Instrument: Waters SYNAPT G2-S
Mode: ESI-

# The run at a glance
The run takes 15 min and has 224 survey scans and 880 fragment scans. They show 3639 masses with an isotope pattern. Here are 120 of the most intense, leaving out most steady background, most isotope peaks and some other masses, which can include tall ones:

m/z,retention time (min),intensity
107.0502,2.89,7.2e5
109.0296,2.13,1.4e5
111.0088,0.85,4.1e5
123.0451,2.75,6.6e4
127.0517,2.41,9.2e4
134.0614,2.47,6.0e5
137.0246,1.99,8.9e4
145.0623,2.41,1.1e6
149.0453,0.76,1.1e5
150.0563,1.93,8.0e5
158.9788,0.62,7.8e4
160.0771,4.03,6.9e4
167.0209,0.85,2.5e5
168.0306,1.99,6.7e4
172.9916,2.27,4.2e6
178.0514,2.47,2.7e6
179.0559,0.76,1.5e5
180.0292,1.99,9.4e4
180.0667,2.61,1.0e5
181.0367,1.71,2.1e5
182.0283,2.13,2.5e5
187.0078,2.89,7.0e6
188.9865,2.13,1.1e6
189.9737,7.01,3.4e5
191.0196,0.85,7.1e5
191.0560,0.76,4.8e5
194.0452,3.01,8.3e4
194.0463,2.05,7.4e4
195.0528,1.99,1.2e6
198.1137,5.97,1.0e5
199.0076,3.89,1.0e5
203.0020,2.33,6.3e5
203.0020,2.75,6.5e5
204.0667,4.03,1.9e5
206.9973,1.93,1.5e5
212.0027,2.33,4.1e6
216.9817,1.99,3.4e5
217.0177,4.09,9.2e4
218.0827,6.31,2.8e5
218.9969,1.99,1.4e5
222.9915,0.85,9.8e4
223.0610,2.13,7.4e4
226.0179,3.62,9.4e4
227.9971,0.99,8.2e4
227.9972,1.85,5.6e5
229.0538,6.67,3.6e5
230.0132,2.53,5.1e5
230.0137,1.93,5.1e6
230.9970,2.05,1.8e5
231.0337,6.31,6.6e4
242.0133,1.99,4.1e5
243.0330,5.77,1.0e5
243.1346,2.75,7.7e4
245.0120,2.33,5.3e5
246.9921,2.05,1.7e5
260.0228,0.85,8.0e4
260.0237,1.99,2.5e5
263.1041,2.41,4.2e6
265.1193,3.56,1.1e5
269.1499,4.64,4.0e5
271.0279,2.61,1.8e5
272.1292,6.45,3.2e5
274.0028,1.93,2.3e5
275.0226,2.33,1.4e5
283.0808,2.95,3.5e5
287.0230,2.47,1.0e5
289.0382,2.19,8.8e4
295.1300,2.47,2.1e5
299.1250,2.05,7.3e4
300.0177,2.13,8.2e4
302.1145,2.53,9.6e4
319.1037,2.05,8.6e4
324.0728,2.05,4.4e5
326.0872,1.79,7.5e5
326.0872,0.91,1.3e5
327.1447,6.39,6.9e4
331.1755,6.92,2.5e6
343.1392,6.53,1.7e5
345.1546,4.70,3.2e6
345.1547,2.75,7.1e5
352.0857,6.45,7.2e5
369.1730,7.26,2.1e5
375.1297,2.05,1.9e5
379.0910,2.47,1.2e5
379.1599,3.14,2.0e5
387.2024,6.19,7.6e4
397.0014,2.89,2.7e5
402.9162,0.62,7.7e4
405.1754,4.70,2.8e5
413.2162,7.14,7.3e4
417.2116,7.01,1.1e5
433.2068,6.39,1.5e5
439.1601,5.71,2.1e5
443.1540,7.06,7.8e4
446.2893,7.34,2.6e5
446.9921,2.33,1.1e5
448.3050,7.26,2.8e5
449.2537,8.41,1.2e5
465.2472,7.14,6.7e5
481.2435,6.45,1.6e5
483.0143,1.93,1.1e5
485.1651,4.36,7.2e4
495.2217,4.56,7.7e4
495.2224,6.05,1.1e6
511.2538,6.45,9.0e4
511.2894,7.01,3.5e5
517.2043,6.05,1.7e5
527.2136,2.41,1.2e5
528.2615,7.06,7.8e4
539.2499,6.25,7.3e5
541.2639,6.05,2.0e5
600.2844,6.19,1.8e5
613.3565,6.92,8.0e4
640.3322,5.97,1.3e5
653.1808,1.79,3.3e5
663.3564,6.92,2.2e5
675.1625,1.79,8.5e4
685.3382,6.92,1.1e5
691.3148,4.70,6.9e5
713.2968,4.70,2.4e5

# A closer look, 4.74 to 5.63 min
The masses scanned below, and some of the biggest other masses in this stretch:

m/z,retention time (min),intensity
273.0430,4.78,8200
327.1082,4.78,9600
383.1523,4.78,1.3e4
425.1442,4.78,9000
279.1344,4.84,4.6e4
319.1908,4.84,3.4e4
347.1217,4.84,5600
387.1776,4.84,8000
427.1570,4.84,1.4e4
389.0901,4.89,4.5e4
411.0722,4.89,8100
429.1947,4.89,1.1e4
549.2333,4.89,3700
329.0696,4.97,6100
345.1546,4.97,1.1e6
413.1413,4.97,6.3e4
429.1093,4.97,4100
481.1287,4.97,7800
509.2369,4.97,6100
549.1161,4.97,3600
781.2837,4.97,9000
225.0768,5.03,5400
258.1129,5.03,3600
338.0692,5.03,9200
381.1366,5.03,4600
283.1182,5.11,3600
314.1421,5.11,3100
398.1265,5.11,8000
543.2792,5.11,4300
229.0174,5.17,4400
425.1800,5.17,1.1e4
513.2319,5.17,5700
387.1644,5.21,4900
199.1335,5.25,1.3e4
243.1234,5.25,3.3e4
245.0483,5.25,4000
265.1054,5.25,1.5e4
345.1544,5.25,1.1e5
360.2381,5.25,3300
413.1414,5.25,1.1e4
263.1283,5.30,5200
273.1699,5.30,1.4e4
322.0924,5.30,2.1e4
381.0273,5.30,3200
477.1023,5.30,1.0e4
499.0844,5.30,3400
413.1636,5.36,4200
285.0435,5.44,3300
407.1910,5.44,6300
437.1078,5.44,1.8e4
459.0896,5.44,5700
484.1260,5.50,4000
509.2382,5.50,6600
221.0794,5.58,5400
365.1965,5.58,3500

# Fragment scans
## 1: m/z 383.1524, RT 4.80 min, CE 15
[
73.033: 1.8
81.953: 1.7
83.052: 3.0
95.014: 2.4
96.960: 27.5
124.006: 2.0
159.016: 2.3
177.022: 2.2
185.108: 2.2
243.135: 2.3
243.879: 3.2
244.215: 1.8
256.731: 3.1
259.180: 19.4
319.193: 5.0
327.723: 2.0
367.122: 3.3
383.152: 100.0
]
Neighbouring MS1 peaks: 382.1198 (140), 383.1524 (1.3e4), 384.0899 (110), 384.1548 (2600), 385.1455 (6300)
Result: Likely formula C19H28O6S ([M-H]-, ion C19H27O6S-). This scan alone may not settle the call. Estimated probability 0.91.
Peak formulas, by exact mass: m/z 95.014 C5H3O2-; m/z 96.960 HO4S-; m/z 177.022 C6H9O4S-; m/z 319.193 C19H27O4-; m/z 367.122 C18H23O6S-; m/z 383.152 C19H27O6S- precursor
Ranked candidates for C19H28O6S [M-H]-: 3beta-sulfooxy-16alpha-hydroxy-androst-5-en-17-one, CC12CCC3C(CC=C4CC(OS(=O)(=O)O)CCC43C)C1CC(O)C2=O, p=0.20; CC12CCC3C(C(O)C=C4CC(OS(=O)(=O)O)CCC43C)C1CCC2=O, p=0.06; CC12CCC3C(CC=C4CC(O)(OS(=O)(=O)O)CCC43C)C1CCC2=O, p=0.05; 11-ketoetiocholanolone sulfate, CC12CC(=O)C3C(CCC4CC(OS(=O)(=O)O)CCC43C)C1CCC2=O, p=0.05; 19-hydroxy-17-oxoandrost-5-en-3-yl sulfuric acid, CC12CCC3C(CC=C4CC(OS(=O)(=O)O)CCC43CO)C1CCC2=O, p=0.04; something else, p=0.60

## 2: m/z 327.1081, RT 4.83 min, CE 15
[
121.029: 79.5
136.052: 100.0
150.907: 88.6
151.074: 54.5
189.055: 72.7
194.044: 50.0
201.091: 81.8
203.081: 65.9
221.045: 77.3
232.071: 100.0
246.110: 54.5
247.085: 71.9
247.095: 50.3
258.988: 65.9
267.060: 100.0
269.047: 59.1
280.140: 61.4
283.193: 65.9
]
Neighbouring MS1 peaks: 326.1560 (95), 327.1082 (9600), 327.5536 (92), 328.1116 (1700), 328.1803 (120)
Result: Ion formula probably C15H19O8-. Much of the strong signal is not assigned to this ion.

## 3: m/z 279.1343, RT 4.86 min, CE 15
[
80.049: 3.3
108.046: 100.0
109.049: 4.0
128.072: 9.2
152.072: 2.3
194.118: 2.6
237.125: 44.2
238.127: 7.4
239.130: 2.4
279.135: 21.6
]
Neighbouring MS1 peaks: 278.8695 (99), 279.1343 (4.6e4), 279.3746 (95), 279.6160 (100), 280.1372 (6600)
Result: Losses from the precursor: C2H2O to 237.125. Formula candidates: C14H19N2O4- 0.67. If right, neutral C14H20N2O4, [M-H]-. Under C14H19N2O4-: peaks explained: 237.125 C12H17N2O3-, 128.072 C6H10NO2-, 108.046 C6H6NO-. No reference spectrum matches.

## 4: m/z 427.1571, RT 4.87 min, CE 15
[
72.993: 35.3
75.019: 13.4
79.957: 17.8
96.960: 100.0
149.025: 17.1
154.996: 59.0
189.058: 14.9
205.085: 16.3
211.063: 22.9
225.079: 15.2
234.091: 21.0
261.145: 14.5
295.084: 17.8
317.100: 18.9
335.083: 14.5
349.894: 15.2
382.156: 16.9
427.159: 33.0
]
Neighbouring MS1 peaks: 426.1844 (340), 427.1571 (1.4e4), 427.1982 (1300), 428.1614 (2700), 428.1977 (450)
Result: Ion formula probably C18H28NaO10-. Another ion of the same compound would help confirm this.

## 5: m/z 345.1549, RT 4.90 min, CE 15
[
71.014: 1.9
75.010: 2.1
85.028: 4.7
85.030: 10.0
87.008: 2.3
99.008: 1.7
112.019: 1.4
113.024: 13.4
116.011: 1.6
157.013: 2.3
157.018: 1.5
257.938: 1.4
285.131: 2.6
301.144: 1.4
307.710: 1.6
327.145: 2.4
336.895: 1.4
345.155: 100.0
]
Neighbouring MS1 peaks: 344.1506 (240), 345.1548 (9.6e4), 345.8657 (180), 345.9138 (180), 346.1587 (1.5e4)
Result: Ion formula probably C16H25O8-. Estimated probability 0.81.
Peak formulas, by exact mass: m/z 71.014 C3H3O2-; m/z 75.010 C2H3O3-; m/z 85.030 C4H5O2-; m/z 87.008 C3H3O3-; m/z 99.008 C4H3O3-; m/z 113.024 C5H5O3-; m/z 327.145 C16H23O7-; m/z 345.155 C16H25O8- precursor

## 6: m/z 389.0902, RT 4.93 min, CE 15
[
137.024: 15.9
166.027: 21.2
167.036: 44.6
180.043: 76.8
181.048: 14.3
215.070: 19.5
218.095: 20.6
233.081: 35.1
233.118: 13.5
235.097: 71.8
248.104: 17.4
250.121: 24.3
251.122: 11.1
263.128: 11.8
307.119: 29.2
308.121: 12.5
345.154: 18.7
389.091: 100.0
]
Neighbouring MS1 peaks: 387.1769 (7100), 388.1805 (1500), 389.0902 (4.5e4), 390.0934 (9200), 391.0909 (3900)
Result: Likely formula C16H22O9S ([M-H]-, ion C16H21O9S-). Estimated probability 0.71.
Peak formulas, by exact mass: m/z 137.024 C7H5O3-; m/z 167.036 C8H7O4-; m/z 215.070 C13H11O3-; m/z 233.081 C13H13O4-; m/z 233.118 C14H17O3-; m/z 235.097 C13H15O4-; m/z 263.128 C15H19O4-; m/z 307.119 C16H19O6-; m/z 389.091 C16H21O9S- precursor
Ranked candidates for C16H22O9S [M-H]-: COc1c(O)c(C)c(CC=C(C)CCC(=O)O)c(OS(=O)(=O)O)c1OC, p=0.10; something else, p=0.90

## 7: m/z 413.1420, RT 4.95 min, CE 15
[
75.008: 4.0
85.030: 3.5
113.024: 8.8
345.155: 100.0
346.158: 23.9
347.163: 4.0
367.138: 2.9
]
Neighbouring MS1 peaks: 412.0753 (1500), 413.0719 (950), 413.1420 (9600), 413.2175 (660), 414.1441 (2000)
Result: Ion formula probably C17H26NaO10-. Another ion of the same compound would help confirm this. Estimated probability 0.79.
Peak formulas, by exact mass: m/z 113.024 C5H5O3-

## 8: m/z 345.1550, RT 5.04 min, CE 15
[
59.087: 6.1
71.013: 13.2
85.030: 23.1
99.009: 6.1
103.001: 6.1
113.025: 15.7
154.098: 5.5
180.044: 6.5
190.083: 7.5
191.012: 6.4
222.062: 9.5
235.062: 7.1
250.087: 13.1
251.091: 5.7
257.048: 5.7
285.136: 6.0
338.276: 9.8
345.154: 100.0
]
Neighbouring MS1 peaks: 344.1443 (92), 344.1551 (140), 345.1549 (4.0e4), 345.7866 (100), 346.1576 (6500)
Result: Ion formula probably C16H25O8-. Estimated probability 0.65.
Peak formulas, by exact mass: m/z 59.087 C4H11-; m/z 71.013 C3H3O2-; m/z 85.030 C4H5O2-; m/z 99.009 C4H3O3-; m/z 113.025 C5H5O3-; m/z 285.136 C14H21O6-; m/z 345.154 C16H25O8- precursor

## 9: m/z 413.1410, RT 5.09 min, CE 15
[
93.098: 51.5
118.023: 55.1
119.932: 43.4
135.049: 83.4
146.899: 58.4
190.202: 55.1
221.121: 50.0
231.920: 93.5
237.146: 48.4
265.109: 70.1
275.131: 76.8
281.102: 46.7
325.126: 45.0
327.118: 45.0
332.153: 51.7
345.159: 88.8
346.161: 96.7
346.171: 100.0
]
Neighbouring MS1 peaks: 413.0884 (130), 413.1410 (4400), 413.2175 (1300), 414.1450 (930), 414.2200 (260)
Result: Ion formula probably C17H26NaO10-. Another ion of the same compound would help confirm this. Much of the strong signal is not assigned to this ion.

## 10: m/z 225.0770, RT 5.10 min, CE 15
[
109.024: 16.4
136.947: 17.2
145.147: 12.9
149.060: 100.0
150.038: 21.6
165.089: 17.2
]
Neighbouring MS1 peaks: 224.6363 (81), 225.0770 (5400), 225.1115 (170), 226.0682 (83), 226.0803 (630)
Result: Ion formula probably C11H13O5-. Estimated probability 0.65.
Peak formulas, by exact mass: m/z 149.060 C9H9O2-

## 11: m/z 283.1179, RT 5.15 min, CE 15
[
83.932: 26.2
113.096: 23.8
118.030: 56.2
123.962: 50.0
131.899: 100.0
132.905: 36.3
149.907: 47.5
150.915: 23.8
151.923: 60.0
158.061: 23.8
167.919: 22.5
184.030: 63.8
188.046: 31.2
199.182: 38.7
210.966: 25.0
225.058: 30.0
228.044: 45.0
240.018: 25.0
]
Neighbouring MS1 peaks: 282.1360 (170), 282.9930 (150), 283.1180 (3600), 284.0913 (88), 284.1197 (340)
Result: Ion formula probably C14H19O6-. This scan alone may not settle the call. Much of the strong signal is not assigned to this ion.

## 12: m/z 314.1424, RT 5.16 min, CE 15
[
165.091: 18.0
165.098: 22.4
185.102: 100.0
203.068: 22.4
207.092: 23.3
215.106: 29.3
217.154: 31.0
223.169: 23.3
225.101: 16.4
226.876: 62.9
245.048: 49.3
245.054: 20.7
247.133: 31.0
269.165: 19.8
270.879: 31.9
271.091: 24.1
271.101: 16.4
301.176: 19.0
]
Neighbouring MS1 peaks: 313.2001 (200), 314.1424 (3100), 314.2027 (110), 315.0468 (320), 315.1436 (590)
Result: Likely formula C15H25NO4S ([M-H]-, ion C15H24NO4S-). This scan alone may not settle the call. Estimated probability 0.80.
Peak formulas, by exact mass: m/z 165.091 C10H13O2-; m/z 185.102 C10H17OS-; m/z 215.106 C14H15O2-; m/z 223.169 C14H23O2-; m/z 247.133 C15H19O3-; m/z 271.101 C13H19O4S-

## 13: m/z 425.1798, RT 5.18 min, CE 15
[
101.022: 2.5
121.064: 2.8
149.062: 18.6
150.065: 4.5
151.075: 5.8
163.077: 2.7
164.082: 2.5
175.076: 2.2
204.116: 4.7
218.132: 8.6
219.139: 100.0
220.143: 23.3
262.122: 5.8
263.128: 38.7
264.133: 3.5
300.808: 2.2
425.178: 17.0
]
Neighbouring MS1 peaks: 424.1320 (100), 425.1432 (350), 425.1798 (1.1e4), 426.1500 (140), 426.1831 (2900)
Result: Likely formula C21H30O9 ([M-H]-, ion C21H29O9-). Estimated probability 0.79.
Peak formulas, by exact mass: m/z 149.062 C9H9O2-; m/z 219.139 C14H19O2-; m/z 263.128 C15H19O4-; m/z 425.178 C21H29O9- precursor
Ranked candidates for C21H30O9 [M-H]-: gamma-CEHC Glc, Cc1c(OC2OC(CO)C(O)C(O)C2O)cc2c(c1C)OC(C)(CCC(=O)O)CC2, p=0.44; something else, p=0.56

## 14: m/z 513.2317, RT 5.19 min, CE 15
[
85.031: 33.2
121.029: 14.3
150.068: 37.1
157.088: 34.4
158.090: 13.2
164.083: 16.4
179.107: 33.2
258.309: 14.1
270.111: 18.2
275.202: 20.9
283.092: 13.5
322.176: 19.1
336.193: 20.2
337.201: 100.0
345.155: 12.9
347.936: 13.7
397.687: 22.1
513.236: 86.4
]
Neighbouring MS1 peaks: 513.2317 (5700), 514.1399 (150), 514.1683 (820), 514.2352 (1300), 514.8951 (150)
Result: Losses from the precursor: C6H8O6 to 337.201. Formula: undetermined. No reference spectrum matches.

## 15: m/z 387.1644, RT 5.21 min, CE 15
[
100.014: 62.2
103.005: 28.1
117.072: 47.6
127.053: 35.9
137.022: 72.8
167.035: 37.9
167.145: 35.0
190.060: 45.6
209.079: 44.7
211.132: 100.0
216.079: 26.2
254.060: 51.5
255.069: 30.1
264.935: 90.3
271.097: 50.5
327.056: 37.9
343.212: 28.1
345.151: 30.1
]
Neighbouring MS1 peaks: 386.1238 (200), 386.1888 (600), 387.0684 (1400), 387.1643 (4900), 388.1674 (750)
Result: Ion formula probably C18H27O9-. This scan alone may not settle the call. Much of the strong signal is not assigned to this ion.

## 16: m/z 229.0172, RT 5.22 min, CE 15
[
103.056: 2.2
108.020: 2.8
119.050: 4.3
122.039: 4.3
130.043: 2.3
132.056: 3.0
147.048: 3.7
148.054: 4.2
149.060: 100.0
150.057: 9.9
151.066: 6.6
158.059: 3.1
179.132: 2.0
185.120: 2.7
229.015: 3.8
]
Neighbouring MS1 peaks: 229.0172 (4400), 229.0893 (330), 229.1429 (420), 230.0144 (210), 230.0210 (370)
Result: Likely formula C9H10O5S ([M-H]-, ion C9H9O5S-). This scan alone may not settle the call. Estimated probability 0.93.
Peak formulas, by exact mass: m/z 119.050 C8H7O-; m/z 149.060 C9H9O2-; m/z 229.015 C9H9O5S- precursor
Ranked candidates for C9H10O5S [M-H]-: [2-hydroxy-5-(prop-2-en-1-yl)phenyl]oxidanesulfonic acid, C=CCc1ccc(O)c(OS(=O)(=O)O)c1, p=0.13; 4-allylpyrocatechol sulfate, C=CCc1ccc(OS(=O)(=O)O)c(O)c1, p=0.06; something else, p=0.81

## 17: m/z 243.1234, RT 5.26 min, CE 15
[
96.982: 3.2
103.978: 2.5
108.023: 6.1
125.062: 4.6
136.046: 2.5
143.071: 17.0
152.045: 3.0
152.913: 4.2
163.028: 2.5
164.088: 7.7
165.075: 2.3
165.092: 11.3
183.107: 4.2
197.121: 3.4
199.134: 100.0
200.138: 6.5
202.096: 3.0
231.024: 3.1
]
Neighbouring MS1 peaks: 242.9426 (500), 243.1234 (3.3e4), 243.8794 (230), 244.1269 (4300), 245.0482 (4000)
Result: Likely formula C12H20O5 ([M-H]-, ion C12H19O5-). This scan alone may not settle the call. Estimated probability 0.90.
Peak formulas, by exact mass: m/z 125.062 C7H9O2-; m/z 143.071 C7H11O3-; m/z 165.092 C10H13O2-; m/z 199.134 C11H19O3-
Ranked candidates for C12H20O5 [M-H]-: 6-[5-(carboxymethyl)oxolan-2-yl]hexanoic acid, O=C(O)CCCCCC1CCC(CC(=O)O)O1, p=0.27; something else, p=0.73

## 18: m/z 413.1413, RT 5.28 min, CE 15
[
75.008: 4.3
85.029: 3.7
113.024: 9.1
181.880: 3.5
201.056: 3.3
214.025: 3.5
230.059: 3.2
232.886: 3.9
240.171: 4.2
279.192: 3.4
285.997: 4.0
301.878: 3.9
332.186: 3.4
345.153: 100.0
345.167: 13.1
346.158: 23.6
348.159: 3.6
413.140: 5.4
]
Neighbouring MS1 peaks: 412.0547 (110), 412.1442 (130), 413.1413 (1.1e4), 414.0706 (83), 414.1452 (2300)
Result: Likely formula C16H26O8 ([M-H+HCOONa]-, ion C17H26NaO10-). Another ion of the same compound would help confirm this. Estimated probability 0.75.
Peak formulas, by exact mass: m/z 75.008 C2H3O3-; m/z 113.024 C5H5O3-; m/z 413.140 C17H26NaO10- precursor

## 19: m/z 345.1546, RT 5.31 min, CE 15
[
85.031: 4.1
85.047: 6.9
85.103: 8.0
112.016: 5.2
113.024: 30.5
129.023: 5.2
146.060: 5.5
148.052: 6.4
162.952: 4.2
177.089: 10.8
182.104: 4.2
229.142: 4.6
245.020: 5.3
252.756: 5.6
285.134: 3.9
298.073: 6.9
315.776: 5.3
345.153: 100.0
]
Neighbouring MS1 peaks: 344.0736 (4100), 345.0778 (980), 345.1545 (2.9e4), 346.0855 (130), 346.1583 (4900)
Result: Elutes with scan 18, and the two masses fit one molecule, C16H26O8, as [M-H+HCOONa]- there and [M-H]- here. That would make the ion C16H25O8-.

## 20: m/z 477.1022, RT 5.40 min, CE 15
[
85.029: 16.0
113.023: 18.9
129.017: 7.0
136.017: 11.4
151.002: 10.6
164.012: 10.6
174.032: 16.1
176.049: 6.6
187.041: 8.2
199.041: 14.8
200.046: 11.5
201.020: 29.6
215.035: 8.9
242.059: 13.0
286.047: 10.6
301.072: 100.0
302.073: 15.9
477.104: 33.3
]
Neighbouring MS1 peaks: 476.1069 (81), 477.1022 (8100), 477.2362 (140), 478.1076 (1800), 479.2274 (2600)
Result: Likely formula C22H22O12 ([M-H]-, ion C22H21O12-). Estimated probability 0.89.
Peak formulas, by exact mass: m/z 85.029 C4H5O2-; m/z 113.023 C5H5O3-; m/z 187.041 C11H7O3-; m/z 199.041 C12H7O3-; m/z 215.035 C12H7O4-; m/z 301.072 C16H13O6-; m/z 477.104 C22H21O12- precursor
Ranked candidates for C22H22O12 [M-H]-: Hesperetin 7-O-glucuronide, COc1ccc(C2CC(=O)c3c(O)cc(OC4OC(C(=O)O)C(O)C(O)C4O)cc3O2)cc1O, p=0.10; something else, p=0.90

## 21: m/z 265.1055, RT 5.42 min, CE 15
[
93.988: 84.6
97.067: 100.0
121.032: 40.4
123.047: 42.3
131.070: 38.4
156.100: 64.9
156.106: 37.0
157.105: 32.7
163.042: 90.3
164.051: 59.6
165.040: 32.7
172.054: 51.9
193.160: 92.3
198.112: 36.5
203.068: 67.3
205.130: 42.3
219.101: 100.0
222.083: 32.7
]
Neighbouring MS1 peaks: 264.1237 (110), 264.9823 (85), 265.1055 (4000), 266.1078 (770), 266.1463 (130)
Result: Comes out with scan 17, and together they fit one molecule, C12H20O5, as [M-H]- there and [M+Na-2H]- here. So this ion is probably C12H18NaO5-.

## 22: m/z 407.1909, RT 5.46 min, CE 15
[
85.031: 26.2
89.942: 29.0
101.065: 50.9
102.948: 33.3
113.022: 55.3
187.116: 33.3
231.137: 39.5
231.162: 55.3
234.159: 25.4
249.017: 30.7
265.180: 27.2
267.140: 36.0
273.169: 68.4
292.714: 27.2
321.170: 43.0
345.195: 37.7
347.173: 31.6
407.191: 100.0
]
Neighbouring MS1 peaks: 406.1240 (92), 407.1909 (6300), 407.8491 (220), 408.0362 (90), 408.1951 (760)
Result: Ion formula probably C18H31O10-. This scan alone may not settle the call. Much of the strong signal is not assigned to this ion.

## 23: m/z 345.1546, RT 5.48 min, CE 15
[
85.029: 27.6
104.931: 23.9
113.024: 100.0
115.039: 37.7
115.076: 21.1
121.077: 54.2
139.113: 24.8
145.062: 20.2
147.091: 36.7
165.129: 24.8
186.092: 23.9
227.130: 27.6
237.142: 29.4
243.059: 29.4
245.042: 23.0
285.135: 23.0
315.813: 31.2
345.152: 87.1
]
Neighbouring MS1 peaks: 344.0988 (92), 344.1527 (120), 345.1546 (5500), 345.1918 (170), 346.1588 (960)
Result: Appears at about the same time as scan 18, and together they fit one molecule, C16H26O8, as [M-H+HCOONa]- there and [M-H]- here. The ion is then C16H25O8-.

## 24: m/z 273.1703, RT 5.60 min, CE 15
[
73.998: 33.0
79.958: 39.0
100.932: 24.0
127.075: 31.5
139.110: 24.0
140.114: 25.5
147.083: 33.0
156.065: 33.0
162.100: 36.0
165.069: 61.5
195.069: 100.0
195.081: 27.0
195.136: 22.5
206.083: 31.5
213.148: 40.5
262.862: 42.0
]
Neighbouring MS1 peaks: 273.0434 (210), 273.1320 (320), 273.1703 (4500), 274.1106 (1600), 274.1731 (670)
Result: Composition C14H25O5-; not identified further. This scan alone may not settle the call. Much of the strong signal is not assigned to this ion.

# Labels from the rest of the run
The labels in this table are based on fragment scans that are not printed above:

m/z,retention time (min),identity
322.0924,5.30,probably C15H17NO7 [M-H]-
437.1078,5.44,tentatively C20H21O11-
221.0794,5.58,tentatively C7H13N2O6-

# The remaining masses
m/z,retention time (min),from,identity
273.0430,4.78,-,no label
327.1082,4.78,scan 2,tentatively C15H19O8- (the spectrum may be mixed)
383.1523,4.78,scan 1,probably C19H28O6S [M-H]-
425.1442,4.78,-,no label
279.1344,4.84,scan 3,no label
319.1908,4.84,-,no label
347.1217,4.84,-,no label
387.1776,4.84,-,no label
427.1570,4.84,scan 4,tentatively C18H28NaO10-
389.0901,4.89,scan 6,probably C16H22O9S [M-H]-
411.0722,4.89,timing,probably [M+Na-2H]- of the molecule that gives 389.0901 (C16H22O9S)
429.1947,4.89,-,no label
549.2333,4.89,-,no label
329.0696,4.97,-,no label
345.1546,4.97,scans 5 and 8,tentatively C16H25O8-
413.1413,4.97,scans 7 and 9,tentatively C17H26NaO10-
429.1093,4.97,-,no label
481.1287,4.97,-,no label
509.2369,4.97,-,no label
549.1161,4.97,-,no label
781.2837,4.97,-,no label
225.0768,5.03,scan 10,tentatively C11H13O5-
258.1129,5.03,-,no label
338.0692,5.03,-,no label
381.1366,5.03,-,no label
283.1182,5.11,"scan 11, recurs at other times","tentatively C14H19O6- (the spectrum may be mixed) (perhaps background, or a peak's tail)"
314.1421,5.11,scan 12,probably C15H25NO4S [M-H]-
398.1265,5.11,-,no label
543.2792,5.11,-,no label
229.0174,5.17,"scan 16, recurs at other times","probably C9H10O5S [M-H]- (perhaps background, or a peak's tail)"
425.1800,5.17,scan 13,probably C21H30O9 [M-H]-
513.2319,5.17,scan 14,no label
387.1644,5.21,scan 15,tentatively C18H27O9- (the spectrum may be mixed)
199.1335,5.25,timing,probably an in-source fragment of the molecule that gives 243.1234 (C12H20O5)
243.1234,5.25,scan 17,probably C12H20O5 [M-H]-
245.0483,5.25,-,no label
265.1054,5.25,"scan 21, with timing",probably [M+Na-2H]- of the molecule that gives 243.1234 (C12H20O5)
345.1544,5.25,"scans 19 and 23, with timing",probably [M-H]- of the molecule that gives 413.1414 (C16H26O8)
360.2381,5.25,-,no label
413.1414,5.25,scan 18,probably C16H26O8 [M-H+HCOONa]-
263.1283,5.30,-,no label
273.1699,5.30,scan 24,probably C14H25O5- (the spectrum may be mixed)
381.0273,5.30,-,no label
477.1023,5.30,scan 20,probably C22H22O12 [M-H]-
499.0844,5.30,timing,probably [M+Na-2H]- of the molecule that gives 477.1023 (C22H22O12)
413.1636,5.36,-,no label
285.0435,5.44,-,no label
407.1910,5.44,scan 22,tentatively C18H31O10- (the spectrum may be mixed)
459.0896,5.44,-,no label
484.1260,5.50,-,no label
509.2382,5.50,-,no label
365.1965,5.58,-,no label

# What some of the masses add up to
- At 4.89 min, 2 masses probably come from one molecule, C16H22O9S: 389.0901 [M-H]- and 411.0722 [M+Na-2H]-.
- At 5.25 min, 3 masses probably come from one molecule, C12H20O5: 243.1234 [M-H]-, 265.1054 [M+Na-2H]- and 199.1335 fragment.
- At 5.25 min, 2 masses probably come from one molecule, C16H26O8: 413.1414 [M-H+HCOONa]- and 345.1544 [M-H]-.
- At 5.30 min, 2 masses probably come from one molecule, C22H22O12: 477.1023 [M-H]- and 499.0844 [M+Na-2H]-.